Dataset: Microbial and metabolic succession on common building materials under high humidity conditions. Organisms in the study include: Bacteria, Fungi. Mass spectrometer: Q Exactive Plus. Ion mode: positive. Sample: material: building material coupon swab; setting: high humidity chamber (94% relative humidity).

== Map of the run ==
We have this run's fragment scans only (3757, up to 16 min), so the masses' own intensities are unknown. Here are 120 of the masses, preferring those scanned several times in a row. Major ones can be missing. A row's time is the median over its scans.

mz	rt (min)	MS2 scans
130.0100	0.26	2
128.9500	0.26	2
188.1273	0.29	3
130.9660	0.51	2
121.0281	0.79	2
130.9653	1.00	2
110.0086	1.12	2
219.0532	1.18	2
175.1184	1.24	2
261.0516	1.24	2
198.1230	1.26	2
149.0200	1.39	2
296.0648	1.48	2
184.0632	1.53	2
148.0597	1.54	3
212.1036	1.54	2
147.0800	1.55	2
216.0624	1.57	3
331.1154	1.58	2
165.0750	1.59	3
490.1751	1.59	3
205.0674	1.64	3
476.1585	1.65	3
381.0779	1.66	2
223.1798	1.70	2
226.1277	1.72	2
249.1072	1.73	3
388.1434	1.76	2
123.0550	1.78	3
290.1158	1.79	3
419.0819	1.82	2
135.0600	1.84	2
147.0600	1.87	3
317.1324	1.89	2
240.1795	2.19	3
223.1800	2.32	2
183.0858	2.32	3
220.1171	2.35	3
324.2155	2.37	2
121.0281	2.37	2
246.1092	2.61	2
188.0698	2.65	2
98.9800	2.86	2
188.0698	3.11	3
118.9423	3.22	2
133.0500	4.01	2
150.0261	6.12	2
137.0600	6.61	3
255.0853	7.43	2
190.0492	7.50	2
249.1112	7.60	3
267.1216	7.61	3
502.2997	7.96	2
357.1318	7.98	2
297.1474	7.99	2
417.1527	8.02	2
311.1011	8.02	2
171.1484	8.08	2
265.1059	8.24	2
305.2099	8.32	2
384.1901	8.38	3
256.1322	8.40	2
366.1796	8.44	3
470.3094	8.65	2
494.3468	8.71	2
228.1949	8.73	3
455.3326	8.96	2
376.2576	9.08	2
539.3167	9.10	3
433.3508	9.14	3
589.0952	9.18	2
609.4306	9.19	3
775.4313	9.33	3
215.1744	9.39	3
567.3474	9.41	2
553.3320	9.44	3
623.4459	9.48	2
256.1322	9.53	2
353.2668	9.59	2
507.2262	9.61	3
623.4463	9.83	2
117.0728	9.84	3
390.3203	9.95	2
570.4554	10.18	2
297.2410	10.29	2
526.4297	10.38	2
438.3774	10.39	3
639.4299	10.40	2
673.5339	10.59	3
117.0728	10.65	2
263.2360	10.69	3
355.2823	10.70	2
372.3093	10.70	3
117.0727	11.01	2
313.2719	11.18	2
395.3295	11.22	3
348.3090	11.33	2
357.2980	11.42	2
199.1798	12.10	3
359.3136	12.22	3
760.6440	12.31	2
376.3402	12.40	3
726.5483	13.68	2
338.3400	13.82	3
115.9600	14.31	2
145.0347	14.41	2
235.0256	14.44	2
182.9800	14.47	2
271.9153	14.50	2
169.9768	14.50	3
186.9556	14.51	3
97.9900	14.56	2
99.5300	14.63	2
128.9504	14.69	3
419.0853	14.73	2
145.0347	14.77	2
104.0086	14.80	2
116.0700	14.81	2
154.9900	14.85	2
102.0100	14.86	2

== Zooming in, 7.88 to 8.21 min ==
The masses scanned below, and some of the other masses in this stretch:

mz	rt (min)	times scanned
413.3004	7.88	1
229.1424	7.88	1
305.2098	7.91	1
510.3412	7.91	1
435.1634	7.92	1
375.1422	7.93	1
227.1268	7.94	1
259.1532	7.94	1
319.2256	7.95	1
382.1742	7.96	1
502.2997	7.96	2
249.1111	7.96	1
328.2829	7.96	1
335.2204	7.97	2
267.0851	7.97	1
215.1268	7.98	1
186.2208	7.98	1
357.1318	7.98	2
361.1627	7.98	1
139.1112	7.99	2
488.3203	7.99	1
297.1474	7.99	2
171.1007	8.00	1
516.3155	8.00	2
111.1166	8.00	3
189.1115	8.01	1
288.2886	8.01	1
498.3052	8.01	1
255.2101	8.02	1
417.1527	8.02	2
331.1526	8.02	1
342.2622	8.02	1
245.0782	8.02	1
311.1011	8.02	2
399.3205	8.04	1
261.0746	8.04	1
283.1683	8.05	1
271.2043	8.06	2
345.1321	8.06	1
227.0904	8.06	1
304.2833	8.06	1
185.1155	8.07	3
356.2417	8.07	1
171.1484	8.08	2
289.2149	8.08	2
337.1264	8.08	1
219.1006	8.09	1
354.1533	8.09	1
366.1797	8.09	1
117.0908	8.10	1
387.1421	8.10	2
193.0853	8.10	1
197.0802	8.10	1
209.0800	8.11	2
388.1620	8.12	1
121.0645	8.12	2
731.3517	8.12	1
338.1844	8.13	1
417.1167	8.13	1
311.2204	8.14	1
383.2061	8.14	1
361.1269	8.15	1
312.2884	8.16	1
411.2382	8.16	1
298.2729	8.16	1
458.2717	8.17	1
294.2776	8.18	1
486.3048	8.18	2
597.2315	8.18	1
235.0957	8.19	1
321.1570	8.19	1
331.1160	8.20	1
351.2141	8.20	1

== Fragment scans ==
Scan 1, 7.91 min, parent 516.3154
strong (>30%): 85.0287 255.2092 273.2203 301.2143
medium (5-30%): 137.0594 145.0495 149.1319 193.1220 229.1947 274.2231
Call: C26H46NO9+; most likely C26H42O9 as [M+NH4]+. No structure assigned. Likely class: Prenol lipids.
Fragment ions: 85.0287 C4H5O2+ | 137.0594 C8H9O2+ | 145.0495 C6H9O4+ | 149.1319 C11H17+ | 193.1220 C12H17O2+ | 229.1947 C17H25+ | 255.2092 C19H27+ | 273.2203 C19H29O+

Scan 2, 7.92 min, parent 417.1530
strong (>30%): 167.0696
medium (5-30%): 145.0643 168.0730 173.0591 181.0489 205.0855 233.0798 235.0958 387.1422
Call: Composition C22H25O8+; not identified further.
Possible structures for C22H26O9 [M+H-H2O]+ (probability): 0.34 Ciwujiatone, COc1cc(C(=O)C2COC(c3cc(OC)c(O)c(OC)c3)C2CO)cc(OC)c1O | 0.66 other
Fragment ions: 145.0643 C10H9O+ | 167.0696 C9H11O3+ | 173.0591 C11H9O2+ | 181.0489 C9H9O4+ | 205.0855 C12H13O3+ | 233.0798 C13H13O4+ | 235.0958 C13H15O4+ | 387.1422 C21H23O7+ loss of CH2O

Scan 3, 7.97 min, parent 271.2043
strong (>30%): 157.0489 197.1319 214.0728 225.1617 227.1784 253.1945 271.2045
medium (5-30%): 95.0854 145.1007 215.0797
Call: Composition C19H27O+; not identified further.
Possible structures for C19H26O [M+H]+ (probability): 0.05 CC12CCCCC1=CCC1C2=CCC2(C)C(=O)CCC12 | 0.03 Androsta-3,5-dien-17-one, CC12CCC3C(CC=C4C=CCCC43C)C1CCC2=O | 0.03 CC12CCC3C(=CC=C4CCCCC43C)C1CCC2=O | 0.89 other
Fragment ions: 95.0854 C7H11+ | 145.1007 C11H13+ | 197.1319 C15H17+ loss of C4H10O | 227.1784 C17H23+ loss of C2H4O | 253.1945 C19H25+ loss of H2O | 271.2045 C19H27O+ (precursor)

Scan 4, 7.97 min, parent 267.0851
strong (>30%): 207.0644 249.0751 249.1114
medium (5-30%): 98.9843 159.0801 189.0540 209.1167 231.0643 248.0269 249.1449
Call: Composition C13H15O6+; not identified further.
Fragment ions: 159.0801 C11H11O+ | 189.0540 C11H9O3+ loss of C2H6O3 | 207.0644 C11H11O4+ loss of C2H4O2 | 231.0643 C13H11O4+ loss of 2 H2O | 249.0751 C13H13O5+ loss of H2O

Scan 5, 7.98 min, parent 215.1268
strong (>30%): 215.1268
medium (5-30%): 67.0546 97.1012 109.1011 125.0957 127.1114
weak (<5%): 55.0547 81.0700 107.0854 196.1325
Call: Composition C11H19O4+; not identified further.
Fragment ions: 55.0547 C4H7+ | 67.0546 C5H7+ | 81.0700 C6H9+ | 97.1012 C7H13+ | 107.0854 C8H11+ | 109.1011 C8H13+ | 125.0957 C8H13O+ loss of C3H6O3 | 127.1114 C8H15O+ loss of C3H4O3 | 215.1268 C11H19O4+ (precursor)

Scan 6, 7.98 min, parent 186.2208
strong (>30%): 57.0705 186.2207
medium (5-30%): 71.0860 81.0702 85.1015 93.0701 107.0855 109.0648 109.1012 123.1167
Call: Composition C12H28N+; not identified further.

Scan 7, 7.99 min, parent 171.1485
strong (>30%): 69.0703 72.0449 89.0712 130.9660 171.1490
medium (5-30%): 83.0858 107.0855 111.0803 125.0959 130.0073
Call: Tentatively 3-Cyclohexyl-1,1-dimethylurea, CN(C)C(=O)NC1CCCCC1 or a related isomer (C9H18N2O, [M+H]+).
Possible structures for C9H18N2O [M+H]+ (probability): 0.40 3-Cyclohexyl-1,1-dimethylurea, CN(C)C(=O)NC1CCCCC1 | 0.60 other
Fragment ions: 69.0703 C5H9+ | 72.0449 C3H6NO+ loss of C6H13N | 83.0858 C6H11+ loss of C3H8N2O | 89.0712 C3H9N2O+ loss of C6H10 | 107.0855 C8H11+ | 111.0803 C7H11O+ loss of C2H8N2 | 125.0959 C8H13O+ loss of CH6N2 | 171.1490 C9H19N2O+ (precursor)

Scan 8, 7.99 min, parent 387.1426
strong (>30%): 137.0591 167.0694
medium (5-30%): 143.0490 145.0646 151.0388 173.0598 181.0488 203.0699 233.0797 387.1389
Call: Composition C21H23O7+; not identified further.
Fragment ions: 137.0591 C8H9O2+ | 143.0490 C10H7O+ | 145.0646 C10H9O+ | 151.0388 C8H7O3+ | 167.0694 C9H11O3+ | 173.0598 C11H9O2+ | 181.0488 C9H9O4+ | 203.0699 C12H11O3+ | 233.0797 C13H13O4+ | 387.1389 C21H23O7+ (precursor)

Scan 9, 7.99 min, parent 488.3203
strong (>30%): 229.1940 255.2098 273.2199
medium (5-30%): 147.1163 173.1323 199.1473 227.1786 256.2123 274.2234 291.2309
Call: C25H46NO8+; most likely C25H42O8 as [M+NH4]+. No structure assigned.
Fragment ions: 147.1163 C11H15+ | 173.1323 C13H17+ | 199.1473 C15H19+ | 227.1786 C17H23+ | 229.1940 C17H25+ | 255.2098 C19H27+ | 291.2309 C19H31O2+

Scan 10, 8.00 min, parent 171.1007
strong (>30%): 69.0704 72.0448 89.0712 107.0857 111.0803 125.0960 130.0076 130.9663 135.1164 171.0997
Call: C9H15O3+; most likely C9H14O3 as [M+H]+. No structure assigned. A better scan would help confirm this.
Possible structures for C9H14O3 [M+H]+ (probability): 0.18 4-hydroxybut-2-enyl 2-methylbut-2-enoate, CC=C(C)C(=O)OCC=CCO | 0.04 Myrotheciumone A, CC1C2CC(=O)OC2CC1(C)O | 0.78 other
Fragment ions: 69.0704 C5H9+ | 107.0857 C8H11+ loss of CH2O2 + H2O | 111.0803 C7H11O+ loss of C2H4O2 | 125.0960 C8H13O+ loss of CH2O2 | 171.0997 C9H15O3+ (precursor)

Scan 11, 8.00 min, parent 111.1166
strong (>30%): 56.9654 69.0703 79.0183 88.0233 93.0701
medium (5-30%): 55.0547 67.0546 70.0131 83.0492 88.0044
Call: Composition C8H15+; not identified further. A better scan would help confirm this.

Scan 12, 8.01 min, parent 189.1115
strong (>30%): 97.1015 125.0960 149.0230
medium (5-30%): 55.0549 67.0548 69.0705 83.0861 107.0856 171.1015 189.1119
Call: Tentatively Azelaic acid, O=C(O)CCCCCCCC(=O)O (C9H16O4, [M+H]+).
Possible structures for C9H16O4 [M+H]+ (probability): 0.64 Azelaic acid, O=C(O)CCCCCCCC(=O)O | 0.36 other
Fragment ions: 55.0549 C4H7+ | 67.0548 C5H7+ | 69.0705 C5H9+ | 83.0861 C6H11+ | 97.1015 C7H13+ loss of C2H4O4 | 107.0856 C8H11+ | 125.0960 C8H13O+ loss of CH2O2 + H2O | 171.1015 C9H15O3+ loss of H2O | 189.1119 C9H17O4+ (precursor)

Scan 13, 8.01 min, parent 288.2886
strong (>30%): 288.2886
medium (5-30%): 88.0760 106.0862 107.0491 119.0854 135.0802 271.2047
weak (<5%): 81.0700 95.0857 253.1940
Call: Tentative composition C17H38NO2+.

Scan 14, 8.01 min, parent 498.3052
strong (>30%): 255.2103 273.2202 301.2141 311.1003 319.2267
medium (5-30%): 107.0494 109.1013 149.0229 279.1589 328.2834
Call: Tentative composition C26H44NO8+.
Fragment ions: 107.0494 C7H7O+ | 109.1013 C8H13+ | 149.0229 C8H5O3+ | 255.2103 C19H27+ | 273.2202 C19H29O+ | 279.1589 C16H23O4+ | 301.2141 C20H29O2+ | 311.1003 C14H17NO7+• | 319.2267 C20H31O3+ | 328.2834 C19H38NO3+

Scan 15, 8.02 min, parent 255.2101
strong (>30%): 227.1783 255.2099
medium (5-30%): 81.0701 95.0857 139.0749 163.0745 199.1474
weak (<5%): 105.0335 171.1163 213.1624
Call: Tentative composition C19H27+.
Fragment ions: 81.0701 C6H9+ | 95.0857 C7H11+ | 171.1163 C13H15+ loss of C6H12 | 199.1474 C15H19+ loss of C4H8 | 213.1624 C16H21+ loss of C3H6 | 227.1783 C17H23+ loss of C2H4 | 255.2099 C19H27+ (precursor)

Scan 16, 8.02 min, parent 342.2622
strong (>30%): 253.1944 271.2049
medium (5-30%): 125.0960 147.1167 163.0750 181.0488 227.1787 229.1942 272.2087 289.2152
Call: Tentative composition C19H36NO4+.
Fragment ions: 125.0960 C8H13O+ | 147.1167 C11H15+ | 163.0750 C10H11O2+ | 227.1787 C17H23+ | 229.1942 C17H25+ | 253.1944 C19H25+ | 271.2049 C19H27O+ | 289.2152 C19H29O2+ loss of 2 H2O + NH3

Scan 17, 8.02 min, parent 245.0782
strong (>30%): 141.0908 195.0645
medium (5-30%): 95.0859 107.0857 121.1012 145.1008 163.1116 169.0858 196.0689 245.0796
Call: Tentative composition C14H13O4+. A better scan would help confirm this.

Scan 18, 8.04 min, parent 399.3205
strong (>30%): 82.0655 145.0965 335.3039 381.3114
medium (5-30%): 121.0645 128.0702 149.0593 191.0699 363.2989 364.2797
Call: C22H43N2O4+; most likely C22H42N2O4 as [M+H]+. No structure assigned.
Fragment ions: 82.0655 C5H8N+ | 121.0645 C8H9O+ | 128.0702 C6H10NO2+ | 145.0965 C6H13N2O2+ | 149.0593 C9H9O2+ | 191.0699 C11H11O3+ | 335.3039 C21H39N2O+ loss of CH2O2 + H2O | 363.2989 C22H39N2O2+ loss of 2 H2O | 381.3114 C22H41N2O3+ loss of H2O

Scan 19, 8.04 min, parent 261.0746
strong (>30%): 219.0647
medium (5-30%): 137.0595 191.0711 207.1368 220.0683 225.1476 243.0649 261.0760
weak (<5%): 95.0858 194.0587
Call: Composition C14H13O5+; not identified further.
Fragment ions: 137.0595 C8H9O2+ | 191.0711 C11H11O3+ loss of C3H2O2 | 219.0647 C12H11O4+ loss of C2H2O | 243.0649 C14H11O4+ loss of H2O | 261.0760 C14H13O5+ (precursor)

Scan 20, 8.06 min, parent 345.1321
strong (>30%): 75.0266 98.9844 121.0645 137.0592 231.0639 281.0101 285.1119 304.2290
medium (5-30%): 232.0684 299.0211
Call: C19H21O6+; most likely C19H20O6 as [M+H]+. No structure assigned.
Possible structures for C19H20O6 [M+H]+ (probability): 0.08 COc1ccc(CC2(OC)Oc3cc(OC)cc(OC)c3C2=O)cc1 | 0.04 COc1ccc(CC2COc3c(OC)c(O)c(C)c(O)c3C2=O)cc1 | 0.88 other
Fragment ions: 121.0645 C8H9O+ | 137.0592 C8H9O2+ | 231.0639 C13H11O4+ | 285.1119 C17H17O4+ loss of C2H4O2

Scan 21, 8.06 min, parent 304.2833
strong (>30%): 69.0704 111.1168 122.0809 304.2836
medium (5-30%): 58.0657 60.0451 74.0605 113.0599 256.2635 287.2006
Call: Composition C17H38NO3+; not identified further. A better scan would help confirm this.
Fragment ions: 69.0704 C5H9+ | 111.1168 C8H15+ | 113.0599 C6H9O2+ | 256.2635 C16H34NO+ loss of CH4O2 | 304.2836 C17H38NO3+ (precursor)

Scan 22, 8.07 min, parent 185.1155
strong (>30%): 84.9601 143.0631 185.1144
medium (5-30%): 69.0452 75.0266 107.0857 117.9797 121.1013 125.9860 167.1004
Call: Neutral losses: CH2O2 + H2O to 121.1013. Low-mass fragments fit 121.1013 C9H13+, 107.0857 C8H11+.

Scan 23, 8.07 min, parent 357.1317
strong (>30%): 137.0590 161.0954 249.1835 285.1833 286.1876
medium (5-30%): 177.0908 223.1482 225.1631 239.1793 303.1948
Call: Tentative composition C20H21O6+. Some main peaks are unassigned, so the spectrum may be mixed.

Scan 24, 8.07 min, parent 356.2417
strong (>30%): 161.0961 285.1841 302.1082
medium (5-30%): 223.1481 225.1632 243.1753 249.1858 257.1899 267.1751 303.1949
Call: Composition C19H34NO5+; not identified further.
Fragment ions: 161.0961 C11H13O+ | 223.1481 C17H19+ | 225.1632 C17H21+ | 243.1753 C17H23O+ | 249.1858 C16H25O2+ | 257.1899 C18H25O+ | 267.1751 C19H23O+ | 285.1841 C19H25O2+ | 303.1949 C19H27O3+ loss of 2 H2O + NH3

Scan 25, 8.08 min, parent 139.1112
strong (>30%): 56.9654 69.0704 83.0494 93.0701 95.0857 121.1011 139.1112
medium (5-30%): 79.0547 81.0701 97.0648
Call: Composition C9H15O+; not identified further.
Fragment ions: 69.0704 C5H9+ loss of C4H6O | 79.0547 C6H7+ loss of C3H8O | 81.0701 C6H9+ loss of C3H6O | 83.0494 C5H7O+ loss of C4H8 | 93.0701 C7H9+ loss of C2H6O | 95.0857 C7H11+ loss of C2H4O | 97.0648 C6H9O+ loss of C3H6 | 121.1011 C9H13+ loss of H2O | 139.1112 C9H15O+ (precursor)

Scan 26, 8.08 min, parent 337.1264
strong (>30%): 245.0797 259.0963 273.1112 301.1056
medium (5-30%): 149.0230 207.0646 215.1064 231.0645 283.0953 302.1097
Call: [M+H]+ of C17H20O7; probably COc1c(C)c2c(c(O)c1CC=C(C)C(O)CC(=O)O)C(=O)OC2 or a near isomer.
Possible structures for C17H20O7 [M+H]+ (probability): 0.22 COc1c(C)c2c(c(O)c1CC=C(C)C(O)CC(=O)O)C(=O)OC2 | 0.08 brevicolide B, COc1c(C)c2c(c(O)c1CC(O)C1(C)CCC(=O)O1)C(=O)OC2 | 0.04 COc1c(C)c2c(c(O)c1CC=C(C)CCC(=O)OO)C(=O)OC2 | 0.66 other
Fragment ions: 149.0230 C8H5O3+ | 207.0646 C11H11O4+ | 215.1064 C14H15O2+ | 231.0645 C13H11O4+ | 245.0797 C14H13O4+ loss of C3H8O3 | 259.0963 C15H15O4+ loss of C2H6O3 | 273.1112 C16H17O4+ loss of CH2O2 + H2O | 283.0953 C17H15O4+ loss of 3 H2O | 301.1056 C17H17O5+ loss of 2 H2O

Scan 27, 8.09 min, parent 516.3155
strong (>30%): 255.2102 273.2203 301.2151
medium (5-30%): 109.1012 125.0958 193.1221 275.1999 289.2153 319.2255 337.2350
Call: C26H46NO9+; most likely C26H42O9 as [M+NH4]+. No structure assigned.
Fragment ions: 109.1012 C8H13+ | 125.0958 C8H13O+ | 193.1221 C12H17O2+ | 255.2102 C19H27+ | 273.2203 C19H29O+ | 275.1999 C18H27O2+ | 289.2153 C19H29O2+ | 319.2255 C20H31O3+ | 337.2350 C20H33O4+

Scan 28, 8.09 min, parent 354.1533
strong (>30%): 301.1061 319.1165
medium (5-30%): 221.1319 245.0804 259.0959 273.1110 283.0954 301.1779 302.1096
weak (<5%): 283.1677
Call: Elutes with scan 26, and the two masses fit one molecule, C17H20O7, as [M+H]+ there and [M+NH4]+ here. That would make the ion C17H24NO7+.
Possible structures for C17H20O7 [M+NH4]+ (probability): 0.21 brevicolide B, COc1c(C)c2c(c(O)c1CC(O)C1(C)CCC(=O)O1)C(=O)OC2 | 0.12 COc1c(C)c2c(c(O)c1CC=C(C)C(O)CC(=O)O)C(=O)OC2 | 0.08 Euparvilatone, COc1c(C)c2c(c(O)c1CCC1(C)OC(=O)CC1O)C(=O)OC2 | 0.59 other
Fragment ions: 245.0804 C14H13O4+ | 259.0959 C15H15O4+ | 273.1110 C16H17O4+ | 283.0954 C17H15O4+ | 301.1061 C17H17O5+ loss of 2 H2O + NH3 | 319.1165 C17H19O6+ loss of H2O + NH3

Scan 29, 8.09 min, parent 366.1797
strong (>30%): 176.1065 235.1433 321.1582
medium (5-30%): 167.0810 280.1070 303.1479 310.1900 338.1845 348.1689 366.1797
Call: [M+H]+ of Brevianamide A (C21H23N3O3); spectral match. CC1(C)C2CC34CCCN3C(=O)C2(CC12Nc1ccccc1C2=O)NC4=O.
Fragment ions: 167.0810 C8H11N2O2+ | 176.1065 C11H14NO+ | 235.1433 C13H19N2O2+ | 280.1070 C16H14N3O2+ loss of C5H10O | 303.1479 C20H19N2O+ loss of CH5NO2 | 310.1900 C19H24N3O+ loss of C2O2 | 321.1582 C20H21N2O2+ loss of CH3NO | 338.1845 C20H24N3O2+ loss of CO | 348.1689 C21H22N3O2+ loss of H2O | 366.1797 C21H24N3O3+ (precursor)

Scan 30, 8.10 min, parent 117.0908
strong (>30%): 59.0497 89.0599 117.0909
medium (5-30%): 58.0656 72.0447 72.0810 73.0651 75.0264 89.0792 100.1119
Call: Tentative composition C6H13O2+.
Fragment ions: 59.0497 C3H7O+ loss of C3H6O | 73.0651 C4H9O+ loss of C2H4O | 89.0599 C4H9O2+ loss of C2H4 | 117.0909 C6H13O2+ (precursor)

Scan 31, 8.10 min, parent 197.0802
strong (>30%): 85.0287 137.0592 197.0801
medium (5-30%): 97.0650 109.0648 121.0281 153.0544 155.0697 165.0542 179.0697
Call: Composition C10H13O4+; not identified further.
Fragment ions: 85.0287 C4H5O2+ | 97.0650 C6H9O+ | 109.0648 C7H9O+ loss of C3H4O3 | 121.0281 C7H5O2+ loss of C3H8O2 | 137.0592 C8H9O2+ loss of C2H4O2 | 153.0544 C8H9O3+ loss of C2H4O | 155.0697 C8H11O3+ loss of C2H2O | 165.0542 C9H9O3+ loss of CH4O | 179.0697 C10H11O3+ loss of H2O | 197.0801 C10H13O4+ (precursor)

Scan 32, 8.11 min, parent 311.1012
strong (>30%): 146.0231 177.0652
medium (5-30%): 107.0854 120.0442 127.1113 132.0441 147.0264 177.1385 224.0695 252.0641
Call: Level 3: C17H14N2O4 | [M+H]+ | Cyclopenol or isomer | CN1C(=O)c2ccccc2NC(=O)C12OC2c1cccc(O)c1.
Fragment ions: 120.0442 C7H6NO+ | 132.0441 C8H6NO+ | 177.0652 C9H9N2O2+ | 224.0695 C14H10NO2+ loss of C3H5NO2 | 252.0641 C15H10NO3+ loss of C2H5NO

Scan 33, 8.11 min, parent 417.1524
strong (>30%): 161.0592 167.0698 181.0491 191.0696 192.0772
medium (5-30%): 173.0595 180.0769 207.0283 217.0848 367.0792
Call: Composition C22H25O8+; not identified further. A better scan would help confirm this.
Fragment ions: 161.0592 C10H9O2+ | 167.0698 C9H11O3+ | 173.0595 C11H9O2+ | 180.0769 C10H12O3+• | 181.0491 C9H9O4+ | 191.0696 C11H11O3+ | 192.0772 C11H12O3+• | 207.0283 C10H7O5+ | 217.0848 C13H13O3+

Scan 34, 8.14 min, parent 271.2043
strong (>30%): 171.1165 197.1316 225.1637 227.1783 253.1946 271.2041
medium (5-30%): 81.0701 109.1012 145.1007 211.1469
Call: Composition C19H27O+; not identified further.
Fragment ions: 81.0701 C6H9+ | 109.1012 C8H13+ | 145.1007 C11H13+ | 171.1165 C13H15+ | 197.1316 C15H17+ loss of C4H10O | 211.1469 C16H19+ loss of C3H8O | 225.1637 C17H21+ loss of C2H6O | 227.1783 C17H23+ loss of C2H4O | 253.1946 C19H25+ loss of H2O | 271.2041 C19H27O+ (precursor)

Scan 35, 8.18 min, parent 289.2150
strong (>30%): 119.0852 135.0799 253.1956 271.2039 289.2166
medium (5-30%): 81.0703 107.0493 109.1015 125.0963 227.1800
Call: Composition C19H29O2+; not identified further.
Fragment ions: 81.0703 C6H9+ | 107.0493 C7H7O+ | 109.1015 C8H13+ | 119.0852 C9H11+ | 125.0963 C8H13O+ | 135.0799 C9H11O+ | 227.1800 C17H23+ loss of C2H6O2 | 253.1956 C19H25+ loss of 2 H2O | 271.2039 C19H27O+ loss of H2O | 289.2166 C19H29O2+ (precursor)

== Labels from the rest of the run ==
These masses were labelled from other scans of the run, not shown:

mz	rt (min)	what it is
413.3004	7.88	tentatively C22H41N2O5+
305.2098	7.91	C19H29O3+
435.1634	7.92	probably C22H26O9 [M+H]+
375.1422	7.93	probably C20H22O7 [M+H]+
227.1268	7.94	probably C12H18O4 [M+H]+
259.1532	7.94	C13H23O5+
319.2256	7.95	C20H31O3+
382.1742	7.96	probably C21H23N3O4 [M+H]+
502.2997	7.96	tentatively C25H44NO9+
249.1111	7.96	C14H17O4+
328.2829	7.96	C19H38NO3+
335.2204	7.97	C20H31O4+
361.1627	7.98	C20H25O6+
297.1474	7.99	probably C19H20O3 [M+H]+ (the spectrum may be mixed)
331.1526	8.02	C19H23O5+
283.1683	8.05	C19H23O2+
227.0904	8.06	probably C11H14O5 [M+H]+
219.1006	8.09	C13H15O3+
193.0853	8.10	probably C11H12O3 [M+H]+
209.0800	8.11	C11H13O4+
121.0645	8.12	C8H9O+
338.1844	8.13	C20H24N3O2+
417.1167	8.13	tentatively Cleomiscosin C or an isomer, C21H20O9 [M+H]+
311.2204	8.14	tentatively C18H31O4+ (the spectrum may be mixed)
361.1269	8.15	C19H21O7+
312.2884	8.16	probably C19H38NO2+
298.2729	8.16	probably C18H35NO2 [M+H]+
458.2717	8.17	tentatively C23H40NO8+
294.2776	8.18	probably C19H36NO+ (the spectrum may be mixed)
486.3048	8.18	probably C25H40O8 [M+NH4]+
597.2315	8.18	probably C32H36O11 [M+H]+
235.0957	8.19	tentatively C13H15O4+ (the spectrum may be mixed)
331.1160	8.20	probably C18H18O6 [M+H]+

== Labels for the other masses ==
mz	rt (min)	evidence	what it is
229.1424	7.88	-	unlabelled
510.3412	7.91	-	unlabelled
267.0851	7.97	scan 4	C13H15O6+
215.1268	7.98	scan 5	C11H19O4+
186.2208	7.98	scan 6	probably C12H28N+
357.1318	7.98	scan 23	tentatively C20H21O6+ (the spectrum may be mixed)
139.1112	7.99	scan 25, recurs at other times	C9H15O+ (perhaps background, or a peak's tail)
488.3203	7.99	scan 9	probably C25H42O8 [M+NH4]+
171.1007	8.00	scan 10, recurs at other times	probably C9H14O3 [M+H]+ (perhaps background, or a peak's tail)
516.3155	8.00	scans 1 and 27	probably C26H42O9 [M+NH4]+
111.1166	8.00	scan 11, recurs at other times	probably C8H15+ (perhaps background, or a peak's tail)
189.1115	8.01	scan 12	tentatively Azelaic acid, C9H16O4 [M+H]+
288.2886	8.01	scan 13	tentatively C17H38NO2+
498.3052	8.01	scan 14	tentatively C26H44NO8+
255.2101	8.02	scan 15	tentatively C19H27+
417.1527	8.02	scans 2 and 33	C22H25O8+
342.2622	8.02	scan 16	tentatively C19H36NO4+
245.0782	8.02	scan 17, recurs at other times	tentatively C14H13O4+ (perhaps background, or a peak's tail)
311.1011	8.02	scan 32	tentatively Cyclopenol or an isomer, C17H14N2O4 [M+H]+
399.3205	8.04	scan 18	probably C22H42N2O4 [M+H]+
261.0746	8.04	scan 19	C14H13O5+
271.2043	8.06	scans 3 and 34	C19H27O+
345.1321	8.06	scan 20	probably C19H20O6 [M+H]+
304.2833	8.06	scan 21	probably C17H38NO3+
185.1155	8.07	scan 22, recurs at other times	unlabelled (perhaps background, or a peak's tail)
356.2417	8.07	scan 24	C19H34NO5+
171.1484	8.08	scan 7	tentatively 3-Cyclohexyl-1,1-dimethylurea or an isomer, C9H18N2O [M+H]+
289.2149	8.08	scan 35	C19H29O2+
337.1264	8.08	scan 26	likely COc1c(C)c2c(c(O)c1CC=C(C)C(O)CC(=O)O)C(=O)OC2 or an isomer, C17H20O7 [M+H]+
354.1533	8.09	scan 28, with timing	probably [M+NH4]+ of the molecule that gives 337.1264 (C17H20O7)
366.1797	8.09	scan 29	putatively Brevianamide A, C21H23N3O3 [M+H]+
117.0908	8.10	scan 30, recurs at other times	tentatively C6H13O2+ (perhaps background, or a peak's tail)
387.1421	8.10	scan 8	C21H23O7+
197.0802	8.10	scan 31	C10H13O4+
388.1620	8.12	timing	probably [M+Na]+ of the molecule that gives 366.1797 (putatively Brevianamide A)
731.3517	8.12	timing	probably [2M+H]+ of the molecule that gives 366.1797 (putatively Brevianamide A)
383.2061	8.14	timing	probably [M+NH4]+ of the molecule that gives 366.1797 (putatively Brevianamide A)
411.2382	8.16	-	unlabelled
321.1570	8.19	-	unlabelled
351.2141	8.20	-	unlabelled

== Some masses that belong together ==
- At 8.08 min, 2 masses probably come from one molecule, likely COc1c(C)c2c(c(O)c1CC=C(C)C(O)CC(=O)O)C(=O)OC2 or an isomer (C17H20O7): 337.1264 [M+H]+ and 354.1533 [M+NH4]+.
- At 8.09 min, 4 masses probably come from one molecule, putatively Brevianamide A (C21H23N3O3): 366.1797 [M+H]+, 388.1620 [M+Na]+, 383.2061 [M+NH4]+ and 731.3517 [2M+H]+.